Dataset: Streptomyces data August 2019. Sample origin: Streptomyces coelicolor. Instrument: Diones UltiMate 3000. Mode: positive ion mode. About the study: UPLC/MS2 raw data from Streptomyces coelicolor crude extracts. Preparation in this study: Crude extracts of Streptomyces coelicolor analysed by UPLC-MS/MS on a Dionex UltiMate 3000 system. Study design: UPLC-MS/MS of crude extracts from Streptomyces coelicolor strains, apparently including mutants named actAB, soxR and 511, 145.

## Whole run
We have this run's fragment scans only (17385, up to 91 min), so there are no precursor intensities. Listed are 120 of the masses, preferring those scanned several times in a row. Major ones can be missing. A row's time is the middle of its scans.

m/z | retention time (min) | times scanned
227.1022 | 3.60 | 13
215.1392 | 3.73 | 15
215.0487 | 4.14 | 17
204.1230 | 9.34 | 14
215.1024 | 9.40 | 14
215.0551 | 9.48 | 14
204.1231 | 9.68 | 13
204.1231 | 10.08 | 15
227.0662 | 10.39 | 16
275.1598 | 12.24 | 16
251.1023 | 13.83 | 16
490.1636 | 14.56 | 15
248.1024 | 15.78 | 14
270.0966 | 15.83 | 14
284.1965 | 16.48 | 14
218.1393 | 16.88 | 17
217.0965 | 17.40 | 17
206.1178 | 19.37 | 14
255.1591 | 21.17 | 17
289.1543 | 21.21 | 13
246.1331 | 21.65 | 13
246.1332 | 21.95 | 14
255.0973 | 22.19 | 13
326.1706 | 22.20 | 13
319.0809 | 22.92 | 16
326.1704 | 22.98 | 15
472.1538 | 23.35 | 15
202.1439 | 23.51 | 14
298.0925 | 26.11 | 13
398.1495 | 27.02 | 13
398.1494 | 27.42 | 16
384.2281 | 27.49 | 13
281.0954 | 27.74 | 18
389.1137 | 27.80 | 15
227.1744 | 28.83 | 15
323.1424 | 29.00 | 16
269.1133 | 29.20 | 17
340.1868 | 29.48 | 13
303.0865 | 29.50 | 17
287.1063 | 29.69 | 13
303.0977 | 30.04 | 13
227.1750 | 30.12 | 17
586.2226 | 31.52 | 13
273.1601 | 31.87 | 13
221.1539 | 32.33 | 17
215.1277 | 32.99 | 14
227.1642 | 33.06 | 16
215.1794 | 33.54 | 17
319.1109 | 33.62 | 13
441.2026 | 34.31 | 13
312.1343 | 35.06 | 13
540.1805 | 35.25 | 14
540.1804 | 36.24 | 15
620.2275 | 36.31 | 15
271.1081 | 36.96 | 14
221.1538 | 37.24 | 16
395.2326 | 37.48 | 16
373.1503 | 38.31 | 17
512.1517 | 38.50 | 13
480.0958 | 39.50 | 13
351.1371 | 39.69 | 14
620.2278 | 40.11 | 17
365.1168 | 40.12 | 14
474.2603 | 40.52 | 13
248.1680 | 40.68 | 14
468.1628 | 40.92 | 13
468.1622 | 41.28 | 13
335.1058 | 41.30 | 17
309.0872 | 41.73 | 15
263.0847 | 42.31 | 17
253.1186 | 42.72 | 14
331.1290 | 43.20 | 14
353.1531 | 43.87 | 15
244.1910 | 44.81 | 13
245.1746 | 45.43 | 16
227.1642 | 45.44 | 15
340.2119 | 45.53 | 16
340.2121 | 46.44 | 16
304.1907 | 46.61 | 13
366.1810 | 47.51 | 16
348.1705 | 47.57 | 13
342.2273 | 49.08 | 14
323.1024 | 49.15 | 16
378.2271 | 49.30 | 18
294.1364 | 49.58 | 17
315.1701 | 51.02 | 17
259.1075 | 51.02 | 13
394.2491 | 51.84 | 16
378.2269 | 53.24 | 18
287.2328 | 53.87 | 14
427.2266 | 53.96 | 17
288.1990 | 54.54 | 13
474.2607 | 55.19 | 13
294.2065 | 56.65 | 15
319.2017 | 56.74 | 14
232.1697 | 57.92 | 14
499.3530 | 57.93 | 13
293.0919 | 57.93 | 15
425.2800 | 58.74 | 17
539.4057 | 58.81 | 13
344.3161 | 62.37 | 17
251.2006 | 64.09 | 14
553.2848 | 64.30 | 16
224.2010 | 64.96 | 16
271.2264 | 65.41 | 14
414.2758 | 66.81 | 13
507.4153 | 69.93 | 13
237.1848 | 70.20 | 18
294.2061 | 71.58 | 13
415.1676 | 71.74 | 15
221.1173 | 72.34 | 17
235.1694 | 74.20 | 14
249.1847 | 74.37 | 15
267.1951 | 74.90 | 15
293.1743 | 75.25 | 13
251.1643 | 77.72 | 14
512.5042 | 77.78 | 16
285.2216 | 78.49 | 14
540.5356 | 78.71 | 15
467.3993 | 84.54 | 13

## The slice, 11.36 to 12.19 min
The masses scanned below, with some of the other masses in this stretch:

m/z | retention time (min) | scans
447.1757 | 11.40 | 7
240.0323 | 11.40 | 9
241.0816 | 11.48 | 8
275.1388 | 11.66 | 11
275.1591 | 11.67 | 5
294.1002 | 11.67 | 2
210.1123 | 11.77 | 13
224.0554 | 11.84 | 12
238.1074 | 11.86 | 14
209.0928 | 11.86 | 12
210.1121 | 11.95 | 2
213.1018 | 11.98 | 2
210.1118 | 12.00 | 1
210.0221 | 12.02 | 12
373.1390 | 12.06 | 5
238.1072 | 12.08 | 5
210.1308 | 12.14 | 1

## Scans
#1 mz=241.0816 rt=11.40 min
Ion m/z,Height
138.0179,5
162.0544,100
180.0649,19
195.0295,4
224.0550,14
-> Ion formula C10H13N2O5+; adduct and structure open. (p = 1.00).
Peaks: 138.0179 C6H4NO3+ loss of C4H9NO2; 162.0544 C9H8NO2+ loss of CH5NO3; 180.0649 C9H10NO3+ loss of CH3NO2; 224.0550 C10H10NO5+ loss of NH3

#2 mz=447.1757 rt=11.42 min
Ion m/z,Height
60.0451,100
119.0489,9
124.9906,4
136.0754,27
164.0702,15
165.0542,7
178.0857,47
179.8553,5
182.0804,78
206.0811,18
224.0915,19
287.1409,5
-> Ion formula C22H27N2O8+; adduct and structure open. (p = 0.91).
Peaks: 60.0451 C2H6NO+; 119.0489 C8H7O+; 136.0754 C8H10NO+; 164.0702 C9H10NO2+; 165.0542 C9H9O3+; 178.0857 C10H12NO2+; 182.0804 C9H12NO3+; 206.0811 C11H12NO3+; 224.0915 C11H14NO4+
Structure candidates for C11H13NO4 [2M+H]+, most likely first: 3-acetamido-2-hydroxy-3-phenylpropanoic acid, CC(=O)NC(c1ccccc1)C(O)C(=O)O (in silico): 0.12; other: 0.88

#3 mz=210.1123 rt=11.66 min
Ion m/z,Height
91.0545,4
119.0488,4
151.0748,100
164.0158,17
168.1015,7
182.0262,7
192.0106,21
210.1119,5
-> C11H15NO3, [M+H]+: COc1cc(CCNC(C)=O)ccc1O or an isomer (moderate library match).
Peaks: 91.0545 C7H7+ loss of C4H9NO3; 119.0488 C8H7O+ loss of C3H9NO2; 151.0748 C9H11O2+ loss of C2H5NO; 168.1015 C9H14NO2+ loss of C2H2O; 210.1119 precursor

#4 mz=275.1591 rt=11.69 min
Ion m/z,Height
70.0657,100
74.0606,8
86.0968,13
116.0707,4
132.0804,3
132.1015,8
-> Ion C12H23N2O5+, likely [M+H]+ of C12H22N2O5; structure open. (p = 0.96). Class: Carboxylic acids and derivatives.
Peaks: 70.0657 C4H8N+; 74.0606 C3H8NO+; 86.0968 C5H12N+ loss of C7H11NO5; 116.0707 C5H10NO2+ loss of C7H13NO3; 132.1015 C6H14NO2+ loss of C6H9NO3

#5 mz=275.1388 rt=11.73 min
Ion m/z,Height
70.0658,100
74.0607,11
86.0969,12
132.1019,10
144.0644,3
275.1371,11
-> Ion C15H19N2O3+, likely [M+H]+ of C15H18N2O3; structure open. (p = 0.85). Class: Carboxylic acids and derivatives.
Peaks: 70.0658 C4H8N+; 74.0607 C3H8NO+; 86.0969 C5H12N+ loss of C10H7NO3; 132.1019 C6H14NO2+ loss of C9H5NO; 275.1371 precursor

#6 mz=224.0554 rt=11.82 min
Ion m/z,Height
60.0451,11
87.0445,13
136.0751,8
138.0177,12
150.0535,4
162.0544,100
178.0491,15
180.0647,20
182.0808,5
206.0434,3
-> Ion C10H10NO5+, likely [M+H]+ of C10H9NO5; structure open. (p = 0.86).
Peaks: 60.0451 C2H6NO+ loss of C8H4O4; 87.0445 C4H7O2+ loss of C6H3NO3; 136.0751 C8H10NO+ loss of C2O4; 138.0177 C6H4NO3+ loss of C4H6O2; 162.0544 C9H8NO2+ loss of CH2O3; 178.0491 C9H8NO3+ loss of CH2O2; 180.0647 C9H10NO3+ loss of CO2

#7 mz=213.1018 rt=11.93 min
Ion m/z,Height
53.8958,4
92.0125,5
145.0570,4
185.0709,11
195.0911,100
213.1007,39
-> Ion C13H13N2O+, likely [M+H]+ of C13H12N2O; structure open. (p = 0.90).
Peaks: 185.0709 C11H9N2O+ loss of C2H4; 195.0911 C13H11N2+ loss of H2O; 213.1007 precursor
Structure candidates for C13H12N2O [M+H]+, most likely first: Cordysinin C, CC(O)c1nccc2c1[nH]c1ccccc12: 0.18; other: 0.82

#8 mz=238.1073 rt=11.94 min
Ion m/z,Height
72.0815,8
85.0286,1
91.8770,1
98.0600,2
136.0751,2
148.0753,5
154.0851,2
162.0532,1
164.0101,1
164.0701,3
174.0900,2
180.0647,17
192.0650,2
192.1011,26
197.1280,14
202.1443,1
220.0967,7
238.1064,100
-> Ion C12H16NO4+, likely [M+H]+ of C12H15NO4; structure open. (p = 0.79).
Peaks: 72.0815 C4H10N+ loss of C8H6O4; 85.0286 C4H5O2+ loss of C8H11NO2; 98.0600 C5H8NO+ loss of C7H8O3; 136.0751 C8H10NO+ loss of C4H6O3; 148.0753 C9H10NO+ loss of C3H6O3; 154.0851 C8H12NO2+ loss of C4H4O2; 164.0701 C9H10NO2+ loss of C3H6O2; 174.0900 C11H12NO+ loss of CH2O2 + H2O; 180.0647 C9H10NO3+ loss of C3H6O; 192.0650 C10H10NO3+ loss of C2H6O; 192.1011 C11H14NO2+ loss of CH2O2; 220.0967 C12H14NO3+ loss of H2O; 238.1064 precursor

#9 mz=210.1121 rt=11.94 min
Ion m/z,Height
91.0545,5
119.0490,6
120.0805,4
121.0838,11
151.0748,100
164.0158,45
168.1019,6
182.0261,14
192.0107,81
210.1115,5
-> Ion formula C11H16NO3+; adduct and structure open. This scan alone may not settle the call.

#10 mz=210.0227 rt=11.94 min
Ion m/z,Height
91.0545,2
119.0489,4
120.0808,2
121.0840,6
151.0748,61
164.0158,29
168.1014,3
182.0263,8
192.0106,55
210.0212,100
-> Ion C9H8NO3S+, likely [M+H]+ of C9H7NO3S; structure open. (p = 0.72).
Peaks: 119.0489 C8H7O+ loss of CHNO2S; 164.0158 C8H6NOS+ loss of CH2O2; 182.0263 C8H8NO2S+ loss of CO; 192.0106 C9H6NO2S+ loss of H2O; 210.0212 precursor

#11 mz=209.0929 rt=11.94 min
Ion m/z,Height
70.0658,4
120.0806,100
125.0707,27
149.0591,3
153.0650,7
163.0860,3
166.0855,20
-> Tentatively N-carbamoylphenylalanine, NC(=O)NC(Cc1ccccc1)C(=O)O (C10H12N2O3, [M+H]+). (p = 0.69).
Peaks: 120.0806 C8H10N+ loss of C2H3NO3; 125.0707 C6H9N2O+ loss of C4H4O2; 153.0650 C7H9N2O2+ loss of C3H4O; 166.0855 C9H12NO2+ loss of HNCO
Structure candidates for C10H12N2O3 [M+H]+, most likely first: N-carbamoylphenylalanine, NC(=O)NC(Cc1ccccc1)C(=O)O: 0.69; other: 0.31

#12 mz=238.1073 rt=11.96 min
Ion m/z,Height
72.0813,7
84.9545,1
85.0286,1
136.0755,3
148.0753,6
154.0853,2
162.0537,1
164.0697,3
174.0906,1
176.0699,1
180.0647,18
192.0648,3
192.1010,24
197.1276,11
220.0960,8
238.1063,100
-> Ion C12H16NO4+, likely [M+H]+ of C12H15NO4; structure open. (p = 0.79).
Peaks: 72.0813 C4H10N+ loss of C8H6O4; 85.0286 C4H5O2+ loss of C8H11NO2; 136.0755 C8H10NO+ loss of C4H6O3; 148.0753 C9H10NO+ loss of C3H6O3; 154.0853 C8H12NO2+ loss of C4H4O2; 162.0537 C9H8NO2+ loss of C3H8O2; 164.0697 C9H10NO2+ loss of C3H6O2; 174.0906 C11H12NO+ loss of CH2O2 + H2O; 176.0699 C10H10NO2+ loss of C2H6O2; 180.0647 C9H10NO3+ loss of C3H6O; 192.0648 C10H10NO3+ loss of C2H6O; 192.1010 C11H14NO2+ loss of CH2O2; 220.0960 C12H14NO3+ loss of H2O; 238.1063 precursor

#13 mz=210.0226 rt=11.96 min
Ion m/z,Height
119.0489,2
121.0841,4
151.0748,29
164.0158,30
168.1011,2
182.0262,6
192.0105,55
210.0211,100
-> Ion C9H8NO3S+, likely [M+H]+ of C9H7NO3S; structure open. (p = 0.71).
Peaks: 119.0489 C8H7O+ loss of CHNO2S; 164.0158 C8H6NOS+ loss of CH2O2; 182.0262 C8H8NO2S+ loss of CO; 192.0105 C9H6NO2S+ loss of H2O; 210.0211 precursor

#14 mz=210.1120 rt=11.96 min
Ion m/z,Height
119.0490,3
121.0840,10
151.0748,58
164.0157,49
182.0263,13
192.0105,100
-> Tentative composition C11H16NO3+. This scan alone may not settle the call.

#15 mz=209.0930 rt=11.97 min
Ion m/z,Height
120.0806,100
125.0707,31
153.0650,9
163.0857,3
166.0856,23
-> Tentatively N-carbamoylphenylalanine, NC(=O)NC(Cc1ccccc1)C(=O)O (C10H12N2O3, [M+H]+). (p = 0.69). Class: Carboxylic acids and derivatives.
Peaks: 120.0806 C8H10N+ loss of C2H3NO3; 125.0707 C6H9N2O+ loss of C4H4O2; 153.0650 C7H9N2O2+ loss of C3H4O; 166.0856 C9H12NO2+ loss of HNCO
Structure candidates for C10H12N2O3 [M+H]+, most likely first: N-carbamoylphenylalanine, NC(=O)NC(Cc1ccccc1)C(=O)O: 0.69; other: 0.31

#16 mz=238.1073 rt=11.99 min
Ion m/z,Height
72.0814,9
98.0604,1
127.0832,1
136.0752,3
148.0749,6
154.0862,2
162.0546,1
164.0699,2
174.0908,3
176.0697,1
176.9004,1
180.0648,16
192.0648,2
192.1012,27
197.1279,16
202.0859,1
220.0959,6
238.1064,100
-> Ion C12H16NO4+, likely [M+H]+ of C12H15NO4; structure open. (p = 0.79).
Peaks: 72.0814 C4H10N+ loss of C8H6O4; 98.0604 C5H8NO+ loss of C7H8O3; 136.0752 C8H10NO+ loss of C4H6O3; 148.0749 C9H10NO+ loss of C3H6O3; 154.0862 C8H12NO2+ loss of C4H4O2; 162.0546 C9H8NO2+ loss of C3H8O2; 164.0699 C9H10NO2+ loss of C3H6O2; 174.0908 C11H12NO+ loss of CH2O2 + H2O; 176.0697 C10H10NO2+ loss of C2H6O2; 180.0648 C9H10NO3+ loss of C3H6O; 192.0648 C10H10NO3+ loss of C2H6O; 192.1012 C11H14NO2+ loss of CH2O2; 202.0859 C12H12NO2+ loss of 2 H2O; 220.0959 C12H14NO3+ loss of H2O; 238.1064 precursor

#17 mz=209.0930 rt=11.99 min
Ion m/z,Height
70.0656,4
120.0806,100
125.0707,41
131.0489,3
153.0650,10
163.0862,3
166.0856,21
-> Tentatively N-carbamoylphenylalanine, NC(=O)NC(Cc1ccccc1)C(=O)O (C10H12N2O3, [M+H]+). (p = 0.69). Class: Carboxylic acids and derivatives.
Peaks: 120.0806 C8H10N+ loss of C2H3NO3; 125.0707 C6H9N2O+ loss of C4H4O2; 153.0650 C7H9N2O2+ loss of C3H4O; 166.0856 C9H12NO2+ loss of HNCO
Structure candidates for C10H12N2O3 [M+H]+, most likely first: N-carbamoylphenylalanine, NC(=O)NC(Cc1ccccc1)C(=O)O: 0.69; other: 0.31

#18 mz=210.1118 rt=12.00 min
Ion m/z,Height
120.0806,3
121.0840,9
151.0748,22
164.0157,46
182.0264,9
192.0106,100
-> Tentative composition C11H16NO3+. This scan alone may not settle the call.

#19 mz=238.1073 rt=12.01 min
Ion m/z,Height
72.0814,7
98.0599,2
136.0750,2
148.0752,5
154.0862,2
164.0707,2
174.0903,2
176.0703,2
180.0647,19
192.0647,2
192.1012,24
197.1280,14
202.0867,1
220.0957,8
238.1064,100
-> Ion C12H16NO4+, likely [M+H]+ of C12H15NO4; structure open. (p = 0.79).
Peaks: 72.0814 C4H10N+ loss of C8H6O4; 98.0599 C5H8NO+ loss of C7H8O3; 136.0750 C8H10NO+ loss of C4H6O3; 148.0752 C9H10NO+ loss of C3H6O3; 154.0862 C8H12NO2+ loss of C4H4O2; 164.0707 C9H10NO2+ loss of C3H6O2; 174.0903 C11H12NO+ loss of CH2O2 + H2O; 176.0703 C10H10NO2+ loss of C2H6O2; 180.0647 C9H10NO3+ loss of C3H6O; 192.0647 C10H10NO3+ loss of C2H6O; 192.1012 C11H14NO2+ loss of CH2O2; 202.0867 C12H12NO2+ loss of 2 H2O; 220.0957 C12H14NO3+ loss of H2O; 238.1064 precursor

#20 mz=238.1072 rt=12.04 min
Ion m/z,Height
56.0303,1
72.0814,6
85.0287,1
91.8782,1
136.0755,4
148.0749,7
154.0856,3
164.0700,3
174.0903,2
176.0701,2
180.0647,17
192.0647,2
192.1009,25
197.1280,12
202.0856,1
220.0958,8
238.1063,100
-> Ion C12H16NO4+, likely [M+H]+ of C12H15NO4; structure open. (p = 0.79).
Peaks: 72.0814 C4H10N+ loss of C8H6O4; 136.0755 C8H10NO+ loss of C4H6O3; 148.0749 C9H10NO+ loss of C3H6O3; 154.0856 C8H12NO2+ loss of C4H4O2; 164.0700 C9H10NO2+ loss of C3H6O2; 174.0903 C11H12NO+ loss of CH2O2 + H2O; 176.0701 C10H10NO2+ loss of C2H6O2; 180.0647 C9H10NO3+ loss of C3H6O; 192.0647 C10H10NO3+ loss of C2H6O; 192.1009 C11H14NO2+ loss of CH2O2; 202.0856 C12H12NO2+ loss of 2 H2O; 220.0958 C12H14NO3+ loss of H2O; 238.1063 precursor

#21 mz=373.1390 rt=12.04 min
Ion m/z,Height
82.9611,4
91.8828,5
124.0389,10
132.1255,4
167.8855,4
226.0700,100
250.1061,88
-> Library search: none. Tentative formulas, best first: C19H21N2O6+, score 0.60. The first would be C19H20N2O6 as [M+H]+. Assuming C19H21N2O6+: peaks explained: 250.1061 C13H16NO4+, 226.0700 C10H12NO5+, 124.0389 C6H6NO2+.

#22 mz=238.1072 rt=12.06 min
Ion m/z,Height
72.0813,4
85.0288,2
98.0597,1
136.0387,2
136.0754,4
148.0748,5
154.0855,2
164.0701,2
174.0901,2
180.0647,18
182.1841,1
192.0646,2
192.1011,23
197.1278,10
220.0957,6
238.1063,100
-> Ion C12H16NO4+, likely [M+H]+ of C12H15NO4; structure open. (p = 0.79).
Peaks: 72.0813 C4H10N+ loss of C8H6O4; 85.0288 C4H5O2+ loss of C8H11NO2; 98.0597 C5H8NO+ loss of C7H8O3; 136.0387 C7H6NO2+ loss of C5H10O2; 136.0754 C8H10NO+ loss of C4H6O3; 148.0748 C9H10NO+ loss of C3H6O3; 154.0855 C8H12NO2+ loss of C4H4O2; 164.0701 C9H10NO2+ loss of C3H6O2; 174.0901 C11H12NO+ loss of CH2O2 + H2O; 180.0647 C9H10NO3+ loss of C3H6O; 192.0646 C10H10NO3+ loss of C2H6O; 192.1011 C11H14NO2+ loss of CH2O2; 220.0957 C12H14NO3+ loss of H2O; 238.1063 precursor

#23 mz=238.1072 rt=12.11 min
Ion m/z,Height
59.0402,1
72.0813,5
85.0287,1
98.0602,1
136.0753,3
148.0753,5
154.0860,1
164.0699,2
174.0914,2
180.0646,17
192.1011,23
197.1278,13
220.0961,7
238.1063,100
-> Ion C12H16NO4+, likely [M+H]+ of C12H15NO4; structure open. (p = 0.79).
Peaks: 72.0813 C4H10N+ loss of C8H6O4; 85.0287 C4H5O2+ loss of C8H11NO2; 98.0602 C5H8NO+ loss of C7H8O3; 136.0753 C8H10NO+ loss of C4H6O3; 148.0753 C9H10NO+ loss of C3H6O3; 154.0860 C8H12NO2+ loss of C4H4O2; 164.0699 C9H10NO2+ loss of C3H6O2; 174.0914 C11H12NO+ loss of CH2O2 + H2O; 180.0646 C9H10NO3+ loss of C3H6O; 192.1011 C11H14NO2+ loss of CH2O2; 220.0961 C12H14NO3+ loss of H2O; 238.1063 precursor

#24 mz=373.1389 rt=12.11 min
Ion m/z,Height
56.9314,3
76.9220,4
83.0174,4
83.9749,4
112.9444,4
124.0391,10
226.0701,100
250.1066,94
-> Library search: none. Tentative formulas, best first: C19H21N2O6+, score 0.38.

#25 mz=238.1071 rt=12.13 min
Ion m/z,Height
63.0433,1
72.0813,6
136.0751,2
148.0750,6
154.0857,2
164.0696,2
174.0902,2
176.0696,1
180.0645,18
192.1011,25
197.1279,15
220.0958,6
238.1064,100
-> Ion C12H16NO4+, likely [M+H]+ of C12H15NO4; structure open. (p = 0.79).
Peaks: 72.0813 C4H10N+ loss of C8H6O4; 136.0751 C8H10NO+ loss of C4H6O3; 148.0750 C9H10NO+ loss of C3H6O3; 154.0857 C8H12NO2+ loss of C4H4O2; 164.0696 C9H10NO2+ loss of C3H6O2; 174.0902 C11H12NO+ loss of CH2O2 + H2O; 176.0696 C10H10NO2+ loss of C2H6O2; 180.0645 C9H10NO3+ loss of C3H6O; 192.1011 C11H14NO2+ loss of CH2O2; 220.0958 C12H14NO3+ loss of H2O; 238.1064 precursor

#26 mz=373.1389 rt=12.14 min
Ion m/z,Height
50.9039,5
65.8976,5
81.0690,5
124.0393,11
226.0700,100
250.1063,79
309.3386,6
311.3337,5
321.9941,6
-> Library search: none. Tentative formulas, best first: C19H21N2O6+, score 0.33.

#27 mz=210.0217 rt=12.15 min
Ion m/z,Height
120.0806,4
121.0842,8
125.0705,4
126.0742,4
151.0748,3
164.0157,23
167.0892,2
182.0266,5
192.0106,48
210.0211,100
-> Ion C9H8NO3S+, likely [M+H]+ of C9H7NO3S; structure open. (p = 0.90).
Peaks: 164.0157 C8H6NOS+ loss of CH2O2; 182.0266 C8H8NO2S+ loss of CO; 192.0106 C9H6NO2S+ loss of H2O; 210.0211 precursor

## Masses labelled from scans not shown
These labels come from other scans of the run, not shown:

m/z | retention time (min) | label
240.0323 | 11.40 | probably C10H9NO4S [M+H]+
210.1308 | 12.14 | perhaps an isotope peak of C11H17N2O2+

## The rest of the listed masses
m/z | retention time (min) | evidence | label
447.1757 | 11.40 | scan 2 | C22H27N2O8+
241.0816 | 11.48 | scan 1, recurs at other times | C10H13N2O5+ (perhaps background, or a peak's tail)
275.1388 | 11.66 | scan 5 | probably C15H18N2O3 [M+H]+
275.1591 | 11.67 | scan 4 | probably C12H22N2O5 [M+H]+
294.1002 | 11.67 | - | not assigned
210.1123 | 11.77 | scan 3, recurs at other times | tentatively COc1cc(CCNC(C)=O)ccc1O or an isomer, C11H15NO3 [M+H]+ (perhaps background, or a peak's tail)
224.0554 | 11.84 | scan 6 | probably C10H9NO5 [M+H]+
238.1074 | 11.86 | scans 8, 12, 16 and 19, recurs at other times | probably C12H15NO4 [M+H]+ (perhaps background, or a peak's tail)
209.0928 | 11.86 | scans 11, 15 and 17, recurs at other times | tentatively N-carbamoylphenylalanine, C10H12N2O3 [M+H]+ (perhaps background, or a peak's tail)
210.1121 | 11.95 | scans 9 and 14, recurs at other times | probably C11H16NO3+ (perhaps background, or a peak's tail)
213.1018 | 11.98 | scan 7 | probably C13H12N2O [M+H]+
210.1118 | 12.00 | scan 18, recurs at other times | tentatively C11H16NO3+ (perhaps background, or a peak's tail)
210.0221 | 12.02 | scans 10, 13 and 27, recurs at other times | probably C9H7NO3S [M+H]+ (perhaps background, or a peak's tail)
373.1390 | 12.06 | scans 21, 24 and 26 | not assigned
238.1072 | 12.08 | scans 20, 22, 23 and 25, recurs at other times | probably C12H15NO4 [M+H]+ (perhaps background, or a peak's tail)